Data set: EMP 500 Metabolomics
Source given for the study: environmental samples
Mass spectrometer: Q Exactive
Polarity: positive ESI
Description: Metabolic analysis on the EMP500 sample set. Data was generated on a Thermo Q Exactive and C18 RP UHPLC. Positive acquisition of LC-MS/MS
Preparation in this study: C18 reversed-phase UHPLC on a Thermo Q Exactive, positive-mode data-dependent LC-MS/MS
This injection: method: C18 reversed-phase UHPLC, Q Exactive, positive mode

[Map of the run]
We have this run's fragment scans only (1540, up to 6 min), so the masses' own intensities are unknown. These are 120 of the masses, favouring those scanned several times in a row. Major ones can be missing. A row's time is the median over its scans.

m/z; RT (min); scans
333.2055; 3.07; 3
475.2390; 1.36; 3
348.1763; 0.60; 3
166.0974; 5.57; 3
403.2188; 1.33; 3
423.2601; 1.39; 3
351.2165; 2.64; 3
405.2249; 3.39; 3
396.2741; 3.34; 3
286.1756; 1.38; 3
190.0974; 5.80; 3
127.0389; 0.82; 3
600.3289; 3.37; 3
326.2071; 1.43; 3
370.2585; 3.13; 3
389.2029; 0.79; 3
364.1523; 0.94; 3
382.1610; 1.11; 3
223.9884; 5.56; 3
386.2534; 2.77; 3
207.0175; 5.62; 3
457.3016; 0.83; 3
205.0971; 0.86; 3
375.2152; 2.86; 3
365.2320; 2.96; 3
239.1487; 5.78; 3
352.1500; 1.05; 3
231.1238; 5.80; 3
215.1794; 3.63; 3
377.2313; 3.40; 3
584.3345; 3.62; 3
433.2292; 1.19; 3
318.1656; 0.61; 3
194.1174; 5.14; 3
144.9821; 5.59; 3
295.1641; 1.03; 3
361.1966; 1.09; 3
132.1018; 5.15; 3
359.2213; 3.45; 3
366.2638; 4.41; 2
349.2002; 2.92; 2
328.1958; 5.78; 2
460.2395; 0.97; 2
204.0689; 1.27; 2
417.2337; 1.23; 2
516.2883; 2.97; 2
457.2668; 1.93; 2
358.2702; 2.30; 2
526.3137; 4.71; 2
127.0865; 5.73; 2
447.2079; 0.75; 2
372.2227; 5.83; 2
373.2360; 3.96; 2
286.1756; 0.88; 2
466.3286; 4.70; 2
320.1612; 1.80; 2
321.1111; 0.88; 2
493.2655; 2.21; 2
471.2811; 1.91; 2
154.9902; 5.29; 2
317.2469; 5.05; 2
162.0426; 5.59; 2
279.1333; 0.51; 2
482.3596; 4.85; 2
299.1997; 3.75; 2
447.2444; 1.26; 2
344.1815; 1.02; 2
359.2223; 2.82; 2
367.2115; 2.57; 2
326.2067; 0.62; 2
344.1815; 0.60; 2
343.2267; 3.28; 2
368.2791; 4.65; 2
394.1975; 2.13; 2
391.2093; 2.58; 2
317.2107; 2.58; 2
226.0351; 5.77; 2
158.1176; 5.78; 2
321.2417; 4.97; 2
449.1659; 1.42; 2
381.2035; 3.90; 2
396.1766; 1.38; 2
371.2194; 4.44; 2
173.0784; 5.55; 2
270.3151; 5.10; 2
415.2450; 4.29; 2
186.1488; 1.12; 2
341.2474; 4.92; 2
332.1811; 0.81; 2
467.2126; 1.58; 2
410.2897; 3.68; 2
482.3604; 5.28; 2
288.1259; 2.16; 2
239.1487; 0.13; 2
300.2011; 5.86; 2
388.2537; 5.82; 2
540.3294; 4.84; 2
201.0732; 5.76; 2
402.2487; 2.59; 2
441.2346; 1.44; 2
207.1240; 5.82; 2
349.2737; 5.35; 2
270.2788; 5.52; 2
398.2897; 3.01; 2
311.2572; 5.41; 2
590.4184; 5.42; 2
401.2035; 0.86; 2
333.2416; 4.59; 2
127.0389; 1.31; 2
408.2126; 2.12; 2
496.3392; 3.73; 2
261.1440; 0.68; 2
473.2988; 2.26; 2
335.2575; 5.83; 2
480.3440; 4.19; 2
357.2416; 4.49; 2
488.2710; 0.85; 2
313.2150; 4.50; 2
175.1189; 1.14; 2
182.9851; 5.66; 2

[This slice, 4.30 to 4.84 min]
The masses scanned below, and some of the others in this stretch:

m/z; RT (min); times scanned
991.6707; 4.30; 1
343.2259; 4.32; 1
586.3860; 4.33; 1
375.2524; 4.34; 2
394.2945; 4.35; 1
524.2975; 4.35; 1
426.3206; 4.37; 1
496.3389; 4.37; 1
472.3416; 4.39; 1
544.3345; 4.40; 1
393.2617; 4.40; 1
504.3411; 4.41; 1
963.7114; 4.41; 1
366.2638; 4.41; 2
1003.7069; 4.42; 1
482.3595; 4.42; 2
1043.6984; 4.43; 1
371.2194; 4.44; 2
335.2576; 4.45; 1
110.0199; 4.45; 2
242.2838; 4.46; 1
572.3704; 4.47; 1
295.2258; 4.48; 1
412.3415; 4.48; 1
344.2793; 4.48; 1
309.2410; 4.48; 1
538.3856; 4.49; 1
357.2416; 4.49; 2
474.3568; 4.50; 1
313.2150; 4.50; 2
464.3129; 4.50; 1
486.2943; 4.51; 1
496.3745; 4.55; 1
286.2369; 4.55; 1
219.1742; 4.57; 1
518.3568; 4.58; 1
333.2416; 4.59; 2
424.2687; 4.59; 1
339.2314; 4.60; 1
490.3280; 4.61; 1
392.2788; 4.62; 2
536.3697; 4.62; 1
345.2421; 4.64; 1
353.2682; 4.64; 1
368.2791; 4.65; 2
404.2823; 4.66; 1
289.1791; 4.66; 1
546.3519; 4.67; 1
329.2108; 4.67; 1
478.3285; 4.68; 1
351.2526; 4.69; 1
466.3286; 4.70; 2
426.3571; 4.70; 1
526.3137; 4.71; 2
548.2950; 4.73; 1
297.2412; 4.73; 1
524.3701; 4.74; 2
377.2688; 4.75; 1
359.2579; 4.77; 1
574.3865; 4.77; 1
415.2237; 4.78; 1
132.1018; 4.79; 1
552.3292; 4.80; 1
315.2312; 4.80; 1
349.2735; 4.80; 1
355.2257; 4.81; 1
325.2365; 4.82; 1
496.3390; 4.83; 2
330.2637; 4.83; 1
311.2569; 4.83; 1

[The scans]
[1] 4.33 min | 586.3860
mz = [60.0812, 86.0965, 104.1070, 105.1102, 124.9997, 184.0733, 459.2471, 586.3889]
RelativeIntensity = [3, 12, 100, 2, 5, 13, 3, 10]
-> A weak lead: LPC 23:4, C31H56NO7P, [M+H]+. (p = 0.59).
Fragment ions:
586.3889 = C31H57NO7P+ precursor
184.0733 = C5H15NO4P+
124.9997 = C2H6O4P+
104.1070 = C5H14NO+
86.0965 = C5H12N+

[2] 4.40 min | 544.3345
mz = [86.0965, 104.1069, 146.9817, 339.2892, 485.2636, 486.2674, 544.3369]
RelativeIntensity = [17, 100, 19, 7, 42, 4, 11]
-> [M+Na]+ of LPC 18:1, C26H52NO7P; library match, given at the level the spectrum supports. Double-bond position and branching are not determined.
Fragment ions:
544.3369 = C26H52NNaO7P+ precursor
485.2636 = C23H43NaO7P+ (loss of C3H9N)
339.2892 = C21H39O3+
146.9817 = C2H5NaO4P+
104.1069 = C5H14NO+
86.0965 = C5H12N+

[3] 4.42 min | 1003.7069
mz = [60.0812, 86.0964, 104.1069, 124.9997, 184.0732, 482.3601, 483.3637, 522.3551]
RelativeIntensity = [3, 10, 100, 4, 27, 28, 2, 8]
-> Best ion formula, uncertain: C48H106N2NaO13P2+. This ion alone may not settle the call. (p = 0.63).
Fragment ions:
104.1069 = C5H14NO+
86.0964 = C5H12N+

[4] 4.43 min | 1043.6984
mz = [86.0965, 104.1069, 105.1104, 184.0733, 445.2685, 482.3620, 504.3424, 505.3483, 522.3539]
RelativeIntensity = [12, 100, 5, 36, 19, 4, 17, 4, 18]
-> Elutes with scan 2, and together they fit one molecule, C26H52NO7P, as [M+Na]+ there and [2M+H]+ here. The ion is then C52H105N2O14P2+.
Fragment ions:
504.3424 = C26H51NO6P+
184.0733 = C5H15NO4P+
104.1069 = C5H14NO+
86.0965 = C5H12N+

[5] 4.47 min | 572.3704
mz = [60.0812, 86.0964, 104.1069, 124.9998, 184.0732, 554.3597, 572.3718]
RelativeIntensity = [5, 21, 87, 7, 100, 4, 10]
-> Level 3: LPC 22:4 | C30H54NO7P | [M+H]+. Double-bond position and branching are not determined.
Fragment ions:
572.3718 = C30H55NO7P+ precursor
554.3597 = C30H53NO6P+ (loss of H2O)
184.0732 = C5H15NO4P+
124.9998 = C2H6O4P+
104.1069 = C5H14NO+
86.0964 = C5H12N+
60.0812 = C3H10N+

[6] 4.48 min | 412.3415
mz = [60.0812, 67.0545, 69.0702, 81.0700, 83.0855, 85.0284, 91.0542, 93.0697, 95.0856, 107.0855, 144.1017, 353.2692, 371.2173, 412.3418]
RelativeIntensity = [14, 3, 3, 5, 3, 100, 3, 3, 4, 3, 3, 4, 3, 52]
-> Level 3: CAR 17:1 | C24H45NO4 | [M+H]+.
Fragment ions:
412.3418 = C24H46NO4+ precursor
85.0284 = C4H5O2+
81.0700 = C6H9+
60.0812 = C3H10N+

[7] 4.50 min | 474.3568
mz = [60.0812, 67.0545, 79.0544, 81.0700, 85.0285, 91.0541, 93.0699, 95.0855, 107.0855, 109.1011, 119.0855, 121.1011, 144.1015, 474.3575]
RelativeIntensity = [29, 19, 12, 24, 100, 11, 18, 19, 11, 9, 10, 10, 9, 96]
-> The ion is C29H48NO4+. (p = 1.00).
Fragment ions:
474.3575 = C29H48NO4+ precursor
144.1015 = C7H14NO2+
121.1011 = C9H13+
119.0855 = C9H11+
109.1011 = C8H13+
107.0855 = C8H11+
95.0855 = C7H11+
93.0699 = C7H9+
91.0541 = C7H7+
85.0285 = C4H5O2+
81.0700 = C6H9+
79.0544 = C6H7+
67.0545 = C5H7+
60.0812 = C3H10N+

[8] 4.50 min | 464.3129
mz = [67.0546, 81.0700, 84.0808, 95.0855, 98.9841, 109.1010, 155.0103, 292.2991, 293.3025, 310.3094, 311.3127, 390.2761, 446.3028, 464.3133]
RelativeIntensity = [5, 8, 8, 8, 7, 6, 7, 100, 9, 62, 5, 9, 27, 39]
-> C23H47NO6P+; most likely C23H46NO6P as [M+H]+. No structure assigned. (p = 0.98).
Possible structures for C23H46NO6P [M+H]+ (probability):
CCCCCC=CCC=CCCCCCCCCNCCOP(=O)(O)OCC(O)CO (in silico), p=0.13
other, p=0.87
Fragment ions:
464.3133 = C23H47NO6P+ precursor
446.3028 = C23H45NO5P+ (loss of H2O)
390.2761 = C20H41NO4P+ (loss of C3H6O2)
310.3094 = C20H40NO+
292.2991 = C20H38N+
155.0103 = C3H8O5P+
109.1010 = C8H13+
98.9841 = H4O4P+
95.0855 = C7H11+
84.0808 = C5H10N+
81.0700 = C6H9+
67.0546 = C5H7+

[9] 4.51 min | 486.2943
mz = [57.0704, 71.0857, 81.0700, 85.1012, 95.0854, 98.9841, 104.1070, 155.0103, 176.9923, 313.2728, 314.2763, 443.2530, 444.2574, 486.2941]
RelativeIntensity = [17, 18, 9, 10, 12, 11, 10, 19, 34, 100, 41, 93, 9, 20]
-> Elutes with scan 8, and the two masses fit one molecule, C23H46NO6P, as [M+H]+ there and [M+Na]+ here. Likely the lipid LPE O-18:2 (C23H46NO6P, [M+Na]+). (p = 0.81).
Fragment ions:
486.2941 = C23H46NNaO6P+ precursor
443.2530 = C21H41NaO6P+ (loss of C2H5N)
313.2728 = C19H37O3+
176.9923 = C3H7NaO5P+
104.1070 = C5H14NO+
95.0854 = C7H11+
85.1012 = C6H13+
81.0700 = C6H9+
71.0857 = C5H11+
57.0704 = C4H9+

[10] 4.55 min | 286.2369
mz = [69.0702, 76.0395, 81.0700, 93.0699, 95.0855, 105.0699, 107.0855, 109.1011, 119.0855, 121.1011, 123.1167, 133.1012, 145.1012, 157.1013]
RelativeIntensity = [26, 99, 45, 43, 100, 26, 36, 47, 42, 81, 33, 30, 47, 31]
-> Gly-C14:0, CCCCCCCCCCCCCC(=O)NCC(=O)O or a close isomer (C16H31NO3, [M+H]+). (p = 0.94).
Fragment ions:
157.1013 = C12H13+
145.1012 = C11H13+
133.1012 = C10H13+
123.1167 = C9H15+
121.1011 = C9H13+
119.0855 = C9H11+
109.1011 = C8H13+
107.0855 = C8H11+
105.0699 = C8H9+
95.0855 = C7H11+
93.0699 = C7H9+
81.0700 = C6H9+
76.0395 = C2H6NO2+
69.0702 = C5H9+

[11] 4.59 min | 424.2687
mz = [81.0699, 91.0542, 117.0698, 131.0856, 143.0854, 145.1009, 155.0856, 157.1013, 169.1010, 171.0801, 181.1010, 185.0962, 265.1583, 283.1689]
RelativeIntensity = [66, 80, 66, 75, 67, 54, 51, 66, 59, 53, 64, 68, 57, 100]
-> Best ion formula, uncertain: C23H38NO6+. (p = 0.80).
Fragment ions:
185.0962 = C13H13O+
181.1010 = C14H13+
171.0801 = C12H11O+
169.1010 = C13H13+
157.1013 = C12H13+
155.0856 = C12H11+
145.1009 = C11H13+
143.0854 = C11H11+
131.0856 = C10H11+
117.0698 = C9H9+
91.0542 = C7H7+
81.0699 = C6H9+

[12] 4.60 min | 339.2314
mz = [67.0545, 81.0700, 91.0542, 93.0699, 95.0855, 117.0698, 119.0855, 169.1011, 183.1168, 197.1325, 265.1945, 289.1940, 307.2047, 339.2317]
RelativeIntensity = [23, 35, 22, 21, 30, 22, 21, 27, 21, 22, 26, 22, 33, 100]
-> The ion is C23H31O2+. (p = 1.00).
Fragment ions:
339.2317 = C23H31O2+ precursor
307.2047 = C22H27O+ (loss of CH4O)
289.1940 = C22H25+
265.1945 = C20H25+ (loss of C3H6O2)
197.1325 = C15H17+
183.1168 = C14H15+
169.1011 = C13H13+
119.0855 = C9H11+
117.0698 = C9H9+
95.0855 = C7H11+
93.0699 = C7H9+
91.0542 = C7H7+
81.0700 = C6H9+
67.0545 = C5H7+

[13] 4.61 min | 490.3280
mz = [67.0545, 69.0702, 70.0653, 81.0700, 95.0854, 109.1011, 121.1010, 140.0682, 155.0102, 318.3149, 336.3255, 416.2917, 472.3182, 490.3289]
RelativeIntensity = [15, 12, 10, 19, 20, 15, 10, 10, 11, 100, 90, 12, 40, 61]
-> C25H49NO6P+; most likely C25H48NO6P as [M+H]+. No structure assigned. (p = 0.91). Class: Glycerophospholipids.
Possible structures for C25H48NO6P [M+H]+ (probability):
CCCCCC=CCC=CCC=CCCCCCCCNCCOP(=O)(O)OCC(O)CO (in silico), p=0.06
other, p=0.94
Fragment ions:
490.3289 = C25H49NO6P+ precursor
472.3182 = C25H47NO5P+ (loss of H2O)
416.2917 = C22H43NO4P+ (loss of C3H6O2)
336.3255 = C22H42NO+
318.3149 = C22H40N+
155.0102 = C3H8O5P+
121.1010 = C9H13+
109.1011 = C8H13+
95.0854 = C7H11+
81.0700 = C6H9+
70.0653 = C4H8N+
69.0702 = C5H9+
67.0545 = C5H7+

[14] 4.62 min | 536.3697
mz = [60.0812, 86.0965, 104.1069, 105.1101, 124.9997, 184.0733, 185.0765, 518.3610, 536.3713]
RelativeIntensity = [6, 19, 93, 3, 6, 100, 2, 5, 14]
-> LPC 19:1, C27H54NO7P, [M+H]+; lysophosphatidylcholine by its class-specific fragments. Double-bond position and branching are not determined.
Fragment ions:
536.3713 = C27H55NO7P+ precursor
518.3610 = C27H53NO6P+ (loss of H2O)
184.0733 = C5H15NO4P+
124.9997 = C2H6O4P+
104.1069 = C5H14NO+
86.0965 = C5H12N+
60.0812 = C3H10N+

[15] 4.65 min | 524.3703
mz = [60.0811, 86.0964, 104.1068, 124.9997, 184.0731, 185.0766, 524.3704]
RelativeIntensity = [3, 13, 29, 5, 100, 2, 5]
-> Lipid: LPC 18:0 (C26H54NO7P, [M+H]+).
Fragment ions:
524.3704 = C26H55NO7P+ precursor
184.0731 = C5H15NO4P+
124.9997 = C2H6O4P+
104.1068 = C5H14NO+
86.0964 = C5H12N+

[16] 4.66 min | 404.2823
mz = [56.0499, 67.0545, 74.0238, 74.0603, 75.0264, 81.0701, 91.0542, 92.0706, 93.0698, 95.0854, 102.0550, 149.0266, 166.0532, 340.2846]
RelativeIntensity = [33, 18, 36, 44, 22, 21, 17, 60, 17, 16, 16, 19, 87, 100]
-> C21H42NO4S+; most likely C21H41NO4S as [M+H]+. No structure assigned. (p = 0.90). Class: Carboxylic acids and derivatives.
Possible structures for C21H41NO4S [M+H]+ (probability):
2-(hexadecanoylamino)-4-methylsulfinylbutanoic acid, CCCCCCCCCCCCCCCC(=O)NC(CCS(C)=O)C(=O)O (in silico), p=0.15
other, p=0.85
Fragment ions:
340.2846 = C20H38NO3+ (loss of CH4OS)
166.0532 = C5H12NO3S+
149.0266 = C5H9O3S+
102.0550 = C4H8NO2+
95.0854 = C7H11+
93.0698 = C7H9+
92.0706 = C3H10NO2+
91.0542 = C7H7+
81.0701 = C6H9+
75.0264 = C3H7S+
74.0603 = C3H8NO+
74.0238 = C2H4NO2+
67.0545 = C5H7+
56.0499 = C3H6N+

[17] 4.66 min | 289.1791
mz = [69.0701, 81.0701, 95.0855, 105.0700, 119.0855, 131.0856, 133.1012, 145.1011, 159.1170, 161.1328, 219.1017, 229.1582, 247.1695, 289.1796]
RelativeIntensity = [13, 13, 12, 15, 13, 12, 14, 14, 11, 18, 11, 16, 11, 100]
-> C18H25O3+; most likely C18H24O3 as [M+H]+. No structure assigned. (p = 0.74).
Fragment ions:
289.1796 = C18H25O3+ precursor
247.1695 = C16H23O2+ (loss of C2H2O)
229.1582 = C16H21O+ (loss of C2H4O2)
219.1017 = C13H15O3+ (loss of C5H10)
161.1328 = C12H17+
159.1170 = C12H15+
145.1011 = C11H13+
133.1012 = C10H13+
131.0856 = C10H11+
119.0855 = C9H11+
105.0700 = C8H9+
95.0855 = C7H11+
81.0701 = C6H9+
69.0701 = C5H9+

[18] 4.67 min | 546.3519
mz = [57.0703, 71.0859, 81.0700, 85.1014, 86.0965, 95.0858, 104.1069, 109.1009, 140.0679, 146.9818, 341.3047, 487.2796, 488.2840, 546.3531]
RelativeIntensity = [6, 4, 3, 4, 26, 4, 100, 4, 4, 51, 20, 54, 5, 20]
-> Comes out with scan 15, and the two masses fit one molecule, C26H54NO7P, as [M+H]+ there and [M+Na]+ here. [M+Na]+ of LPC 18:0, C26H54NO7P; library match, given at the level the spectrum supports. The spectrum gives chain length, not branching or attachment site.
Fragment ions:
546.3531 = C26H54NNaO7P+ precursor
487.2796 = C23H45NaO7P+ (loss of C3H9N)
341.3047 = C21H41O3+
146.9818 = C2H5NaO4P+
109.1009 = C8H13+
104.1069 = C5H14NO+
95.0858 = C7H11+
86.0965 = C5H12N+
85.1014 = C6H13+
81.0700 = C6H9+

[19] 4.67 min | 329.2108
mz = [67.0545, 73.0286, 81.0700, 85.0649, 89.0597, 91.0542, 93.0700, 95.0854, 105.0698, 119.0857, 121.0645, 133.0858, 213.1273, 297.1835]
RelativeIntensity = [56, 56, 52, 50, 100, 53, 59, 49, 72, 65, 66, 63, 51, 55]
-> C21H29O3+; most likely C21H28O3 as [M+H]+. No structure assigned. (p = 0.82).
Possible structures for C21H28O3 [M+H]+ (probability):
CCC=CCC=CC=C1C(=O)C=CC1CC=CCCCC(=O)OC, p=0.09
other, p=0.91
Fragment ions:
297.1835 = C20H25O2+ (loss of CH4O)
213.1273 = C15H17O+
121.0645 = C8H9O+
119.0857 = C9H11+
105.0698 = C8H9+
95.0854 = C7H11+
93.0700 = C7H9+
91.0542 = C7H7+
85.0649 = C5H9O+
81.0700 = C6H9+
73.0286 = C3H5O2+
67.0545 = C5H7+

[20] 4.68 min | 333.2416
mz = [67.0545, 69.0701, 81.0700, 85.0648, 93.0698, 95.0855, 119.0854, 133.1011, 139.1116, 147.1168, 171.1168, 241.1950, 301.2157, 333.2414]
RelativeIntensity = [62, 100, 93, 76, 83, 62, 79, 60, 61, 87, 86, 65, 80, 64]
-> Level 3: related to the [M+H-H2O]+ ion of PGB1, CCCCCC(O)C=CC1=C(CCCCCCC(=O)O)C(=O)CC1, with +CH2 (+14.0157 Da). Ion formula C21H33O3+. The link is tentative.
Fragment ions:
333.2414 = C21H33O3+ precursor
301.2157 = C20H29O2+ (loss of CH4O)
241.1950 = C18H25+ (loss of C3H8O3)
171.1168 = C13H15+
147.1168 = C11H15+
133.1011 = C10H13+
119.0854 = C9H11+
95.0855 = C7H11+
93.0698 = C7H9+
85.0648 = C5H9O+
81.0700 = C6H9+
69.0701 = C5H9+
67.0545 = C5H7+

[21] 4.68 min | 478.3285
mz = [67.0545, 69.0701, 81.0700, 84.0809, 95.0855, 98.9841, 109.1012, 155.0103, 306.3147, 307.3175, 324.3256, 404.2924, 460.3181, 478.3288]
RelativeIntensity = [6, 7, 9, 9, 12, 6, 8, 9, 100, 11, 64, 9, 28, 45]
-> Lipid LPE O-19:2 (C24H48NO6P, [M+H]+); chains and positions are not fixed. (p = 0.91).
Fragment ions:
478.3288 = C24H49NO6P+ precursor
460.3181 = C24H47NO5P+ (loss of H2O)
404.2924 = C21H43NO4P+ (loss of C3H6O2)
324.3256 = C21H42NO+
306.3147 = C21H40N+
155.0103 = C3H8O5P+
109.1012 = C8H13+
98.9841 = H4O4P+
95.0855 = C7H11+
84.0809 = C5H10N+
81.0700 = C6H9+
69.0701 = C5H9+
67.0545 = C5H7+

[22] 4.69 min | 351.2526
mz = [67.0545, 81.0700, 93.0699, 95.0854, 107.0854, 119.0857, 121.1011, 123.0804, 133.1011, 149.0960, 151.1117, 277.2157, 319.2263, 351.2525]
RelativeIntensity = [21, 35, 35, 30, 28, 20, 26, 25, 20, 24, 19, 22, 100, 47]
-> The ion is C21H35O4+. (p = 1.00).
Fragment ions:
351.2525 = C21H35O4+ precursor
319.2263 = C20H31O3+ (loss of CH4O)
277.2157 = C18H29O2+ (loss of C3H6O2)
151.1117 = C10H15O+
149.0960 = C10H13O+
133.1011 = C10H13+
123.0804 = C8H11O+
121.1011 = C9H13+
119.0857 = C9H11+
107.0854 = C8H11+
95.0854 = C7H11+
93.0699 = C7H9+
81.0700 = C6H9+
67.0545 = C5H7+

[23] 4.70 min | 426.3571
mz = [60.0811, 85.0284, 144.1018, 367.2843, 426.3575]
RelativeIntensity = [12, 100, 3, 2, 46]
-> The ion is C25H48NO4+. (p = 1.00). Class: Fatty Acyls.
Fragment ions:
426.3575 = C25H48NO4+ precursor
85.0284 = C4H5O2+
60.0811 = C3H10N+

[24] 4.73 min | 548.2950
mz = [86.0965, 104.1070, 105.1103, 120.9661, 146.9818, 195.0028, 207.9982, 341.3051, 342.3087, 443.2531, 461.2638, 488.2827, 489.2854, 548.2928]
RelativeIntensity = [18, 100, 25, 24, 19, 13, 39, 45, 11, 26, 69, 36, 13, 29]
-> A weak lead: LPS 18:0, C24H48NO9P, [M+Na]+. (p = 0.67).
Fragment ions:
548.2928 = C24H48NNaO9P+ precursor
443.2531 = C21H41NaO6P+
341.3051 = C21H41O3+
207.9982 = C3H8NNaO6P+
195.0028 = C3H9NaO6P+
146.9818 = C2H5NaO4P+
104.1070 = C5H14NO+
86.0965 = C5H12N+

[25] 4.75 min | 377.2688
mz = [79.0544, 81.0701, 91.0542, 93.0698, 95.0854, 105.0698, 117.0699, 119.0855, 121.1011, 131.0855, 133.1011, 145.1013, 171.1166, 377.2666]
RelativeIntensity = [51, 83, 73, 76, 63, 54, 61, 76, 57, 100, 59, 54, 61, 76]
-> Likely the lipid MG 20:5 (C23H36O4, [M+H]+). (p = 0.74).
Fragment ions:
377.2666 = C23H37O4+ precursor
171.1166 = C13H15+
145.1013 = C11H13+
133.1011 = C10H13+
131.0855 = C10H11+
121.1011 = C9H13+
119.0855 = C9H11+
117.0699 = C9H9+
105.0698 = C8H9+
95.0854 = C7H11+
93.0698 = C7H9+
91.0542 = C7H7+
81.0701 = C6H9+
79.0544 = C6H7+

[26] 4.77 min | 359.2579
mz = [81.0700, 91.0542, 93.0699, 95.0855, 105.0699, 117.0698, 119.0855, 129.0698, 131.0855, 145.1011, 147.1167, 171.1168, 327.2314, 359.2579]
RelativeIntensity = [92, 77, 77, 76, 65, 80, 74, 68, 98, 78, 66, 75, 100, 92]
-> Elutes with scan 25, and the two masses fit one molecule, C23H36O4, as [M+H]+ there and [M+H-H2O]+ here. So this ion is probably C23H35O3+.
Fragment ions:
359.2579 = C23H35O3+ precursor
327.2314 = C22H31O2+ (loss of CH4O)
171.1168 = C13H15+
147.1167 = C11H15+
145.1011 = C11H13+
131.0855 = C10H11+
129.0698 = C10H9+
119.0855 = C9H11+
117.0698 = C9H9+
105.0699 = C8H9+
95.0855 = C7H11+
93.0699 = C7H9+
91.0542 = C7H7+
81.0700 = C6H9+

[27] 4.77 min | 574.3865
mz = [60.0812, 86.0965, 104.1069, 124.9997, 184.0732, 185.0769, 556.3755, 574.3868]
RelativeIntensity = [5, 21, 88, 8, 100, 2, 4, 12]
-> [M+H]+ of LPC 22:3, C30H56NO7P (rule-based lipid annotation).
Fragment ions:
574.3868 = C30H57NO7P+ precursor
556.3755 = C30H55NO6P+ (loss of H2O)
184.0732 = C5H15NO4P+
124.9997 = C2H6O4P+
104.1069 = C5H14NO+
86.0965 = C5H12N+
60.0812 = C3H10N+

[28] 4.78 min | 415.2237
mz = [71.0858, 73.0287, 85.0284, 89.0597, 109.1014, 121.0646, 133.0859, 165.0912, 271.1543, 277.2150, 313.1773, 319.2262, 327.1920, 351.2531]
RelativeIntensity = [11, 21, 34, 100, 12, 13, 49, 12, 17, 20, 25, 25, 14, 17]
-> Comes out with scan 25, and the two masses fit one molecule, C23H36O4, as [M+H]+ there and [M+K]+ here. Without that clue: Ranked ion formulas (unconfirmed): C21H36O6P+ 0.66. Assuming C21H36O6P+: fragments: 327.1920 C14H32O6P+, 319.2262 C20H31O3+, 313.1773 C13H30O6P+, 277.2150 C18H29O2+, 165.0912 C10H13O2+, 121.0646 C8H9O+, 109.1014 C8H13+, 85.0284 C4H5O2+, 73.0287 C3H5O2+, 71.0858 C5H11+.

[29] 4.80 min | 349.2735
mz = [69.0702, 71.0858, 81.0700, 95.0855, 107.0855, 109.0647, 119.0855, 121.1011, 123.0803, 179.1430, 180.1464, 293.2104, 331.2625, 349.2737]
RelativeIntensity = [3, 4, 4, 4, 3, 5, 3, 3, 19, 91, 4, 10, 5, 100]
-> [M+H]+ of C22H36O3; a weak lead is 12,15-Epoxy-13,14-dimethyleicosa-10,12,14-trienoic acid, CCCCCc1oc(C=CCCCCCCCCC(=O)O)c(C)c1C or something close to it. (p = 0.54). Class: Fatty Acyls.
Fragment ions:
349.2737 = C22H37O3+ precursor
331.2625 = C22H35O2+ (loss of H2O)
293.2104 = C18H29O3+ (loss of C4H8)
179.1430 = C12H19O+
123.0803 = C8H11O+
109.0647 = C7H9O+
95.0855 = C7H11+
81.0700 = C6H9+
71.0858 = C5H11+

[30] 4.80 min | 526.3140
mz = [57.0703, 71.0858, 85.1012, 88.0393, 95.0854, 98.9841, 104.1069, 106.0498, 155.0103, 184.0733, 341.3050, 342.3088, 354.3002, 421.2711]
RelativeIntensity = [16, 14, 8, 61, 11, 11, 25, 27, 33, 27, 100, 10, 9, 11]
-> Elutes with scan 24, and the two masses fit one molecule, C24H48NO9P, as [M+Na]+ there and [M+H]+ here. A weak lead: LPS 18:0, C24H48NO9P, [M+H]+. (p = 0.92).
Fragment ions:
421.2711 = C21H42O6P+
354.3002 = C21H40NO3+
341.3050 = C21H41O3+
184.0733 = C5H15NO4P+
155.0103 = C3H8O5P+
106.0498 = C3H8NO3+
104.1069 = C5H14NO+
98.9841 = H4O4P+
95.0854 = C7H11+
88.0393 = C3H6NO2+
85.1012 = C6H13+
71.0858 = C5H11+
57.0703 = C4H9+

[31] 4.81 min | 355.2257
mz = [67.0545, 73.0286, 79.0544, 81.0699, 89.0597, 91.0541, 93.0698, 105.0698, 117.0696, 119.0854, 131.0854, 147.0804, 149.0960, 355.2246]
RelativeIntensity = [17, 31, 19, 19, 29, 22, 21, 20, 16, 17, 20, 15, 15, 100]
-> The ion is C23H31O3+. (p = 1.00).
Fragment ions:
355.2246 = C23H31O3+ precursor
149.0960 = C10H13O+
147.0804 = C10H11O+
131.0854 = C10H11+
119.0854 = C9H11+
117.0696 = C9H9+
105.0698 = C8H9+
93.0698 = C7H9+
91.0541 = C7H7+
81.0699 = C6H9+
79.0544 = C6H7+
73.0286 = C3H5O2+
67.0545 = C5H7+

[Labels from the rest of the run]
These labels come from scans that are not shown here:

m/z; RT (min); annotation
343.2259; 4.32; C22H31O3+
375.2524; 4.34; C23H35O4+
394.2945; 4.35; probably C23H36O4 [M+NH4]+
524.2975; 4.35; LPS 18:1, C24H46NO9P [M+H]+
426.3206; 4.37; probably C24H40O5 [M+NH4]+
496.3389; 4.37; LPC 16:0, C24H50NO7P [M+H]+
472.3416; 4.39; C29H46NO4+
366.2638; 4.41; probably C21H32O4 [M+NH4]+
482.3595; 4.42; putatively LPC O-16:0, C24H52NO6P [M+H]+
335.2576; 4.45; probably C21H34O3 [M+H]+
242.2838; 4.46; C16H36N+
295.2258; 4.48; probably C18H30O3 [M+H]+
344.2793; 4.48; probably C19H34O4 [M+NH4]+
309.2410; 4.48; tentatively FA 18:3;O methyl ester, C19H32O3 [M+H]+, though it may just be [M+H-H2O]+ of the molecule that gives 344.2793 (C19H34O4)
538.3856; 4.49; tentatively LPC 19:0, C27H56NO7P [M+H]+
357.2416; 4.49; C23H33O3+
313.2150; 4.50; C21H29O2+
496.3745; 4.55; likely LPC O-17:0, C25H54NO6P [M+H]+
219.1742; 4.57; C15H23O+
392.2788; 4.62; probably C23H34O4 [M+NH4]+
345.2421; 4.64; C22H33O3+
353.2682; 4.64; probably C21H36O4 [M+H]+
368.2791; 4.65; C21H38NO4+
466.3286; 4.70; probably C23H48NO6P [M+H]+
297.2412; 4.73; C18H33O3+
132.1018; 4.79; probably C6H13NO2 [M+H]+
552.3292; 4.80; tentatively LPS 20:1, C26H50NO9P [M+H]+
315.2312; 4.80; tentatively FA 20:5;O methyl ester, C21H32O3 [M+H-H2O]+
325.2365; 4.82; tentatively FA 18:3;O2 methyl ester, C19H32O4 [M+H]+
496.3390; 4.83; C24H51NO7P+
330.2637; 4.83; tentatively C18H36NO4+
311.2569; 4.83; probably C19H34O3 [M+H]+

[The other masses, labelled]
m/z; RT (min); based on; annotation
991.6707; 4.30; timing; probably [2M+H]+ of the molecule that gives 496.3389 (LPC 16:0)
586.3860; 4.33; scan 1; tentatively LPC 23:4, C31H56NO7P [M+H]+
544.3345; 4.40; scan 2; putatively LPC 18:1, C26H52NO7P [M+Na]+
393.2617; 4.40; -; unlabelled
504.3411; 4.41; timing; probably [M+Na]+ of the molecule that gives 482.3595 (putatively LPC O-16:0)
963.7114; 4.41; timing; probably [2M+H]+ of the molecule that gives 482.3595 (putatively LPC O-16:0)
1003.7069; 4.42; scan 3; tentatively C48H106N2NaO13P2+
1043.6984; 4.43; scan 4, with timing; probably [2M+H]+ of the molecule that gives 544.3345 (putatively LPC 18:1)
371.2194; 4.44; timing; probably [M+Na]+ of the molecule that gives 366.2638 (C21H32O4)
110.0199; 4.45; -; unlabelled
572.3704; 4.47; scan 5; LPC 22:4, C30H54NO7P [M+H]+
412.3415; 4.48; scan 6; CAR 17:1, C24H45NO4 [M+H]+
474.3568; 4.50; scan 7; C29H48NO4+
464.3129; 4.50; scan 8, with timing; probably [M+H]+ of the molecule that gives 486.2943 (likely LPE O-18:2)
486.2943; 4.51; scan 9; likely LPE O-18:2, C23H46NO6P [M+Na]+
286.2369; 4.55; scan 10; Gly-C14:0 or an isomer, C16H31NO3 [M+H]+
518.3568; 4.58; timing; probably [M+Na]+ of the molecule that gives 496.3745 (likely LPC O-17:0)
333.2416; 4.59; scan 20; C21H33O3+
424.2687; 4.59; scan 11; tentatively C23H38NO6+
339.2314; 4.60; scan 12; C23H31O2+
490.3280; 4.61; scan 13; probably C25H48NO6P [M+H]+
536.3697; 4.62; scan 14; LPC 19:1, C27H54NO7P [M+H]+
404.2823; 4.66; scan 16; probably C21H41NO4S [M+H]+
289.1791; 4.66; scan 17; probably C18H24O3 [M+H]+
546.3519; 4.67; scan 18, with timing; probably [M+Na]+ of the molecule that gives 524.3701 (LPC 18:0)
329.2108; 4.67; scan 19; probably C21H28O3 [M+H]+
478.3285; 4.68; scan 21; LPE O-19:2, C24H48NO6P [M+H]+
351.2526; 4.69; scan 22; C21H35O4+
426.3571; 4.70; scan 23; C25H48NO4+
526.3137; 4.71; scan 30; tentatively LPS 18:0, C24H48NO9P [M+H]+
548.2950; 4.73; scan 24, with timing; probably [M+Na]+ of the molecule that gives 526.3137 (tentatively LPS 18:0)
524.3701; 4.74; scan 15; LPC 18:0, C26H54NO7P [M+H]+
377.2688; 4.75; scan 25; likely MG 20:5, C23H36O4 [M+H]+
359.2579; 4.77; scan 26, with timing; probably [M+H-H2O]+ of the molecule that gives 377.2688 (likely MG 20:5)
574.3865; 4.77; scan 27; LPC 22:3, C30H56NO7P [M+H]+
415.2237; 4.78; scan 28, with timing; probably [M+K]+ of the molecule that gives 377.2688 (likely MG 20:5)
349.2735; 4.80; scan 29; tentatively 12,15-Epoxy-13,14-dimethyleicosa-10,12,14-trienoic acid or an isomer, C22H36O3 [M+H]+
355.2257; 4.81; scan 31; C23H31O3+

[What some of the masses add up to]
- At 4.37 min, 2 masses probably come from one molecule, LPC 16:0 (C24H50NO7P): 496.3389 [M+H]+ and 991.6707 [2M+H]+.
- At 4.40 min, 2 masses probably come from one molecule, putatively LPC 18:1 (C26H52NO7P): 544.3345 [M+Na]+ and 1043.6984 [2M+H]+.
- At 4.41 min, 2 masses probably come from one molecule, C21H32O4: 366.2638 [M+NH4]+ and 371.2194 [M+Na]+.
- At 4.42 min, 3 masses probably come from one molecule, putatively LPC O-16:0 (C24H52NO6P): 482.3595 [M+H]+, 504.3411 [M+Na]+ and 963.7114 [2M+H]+.
- At 4.51 min, 2 masses probably come from one molecule, likely LPE O-18:2 (C23H46NO6P): 486.2943 [M+Na]+ and 464.3129 [M+H]+.
- At 4.55 min, 2 masses probably come from one molecule, likely LPC O-17:0 (C25H54NO6P): 496.3745 [M+H]+ and 518.3568 [M+Na]+.
- At 4.71 min, 2 masses probably come from one molecule, tentatively LPS 18:0 (C24H48NO9P): 526.3137 [M+H]+ and 548.2950 [M+Na]+.
- At 4.74 min, 2 masses probably come from one molecule, LPC 18:0 (C26H54NO7P): 524.3701 [M+H]+ and 546.3519 [M+Na]+.
- At 4.75 min, 3 masses probably come from one molecule, likely MG 20:5 (C23H36O4): 377.2688 [M+H]+, 415.2237 [M+K]+ and 359.2579 [M+H-H2O]+.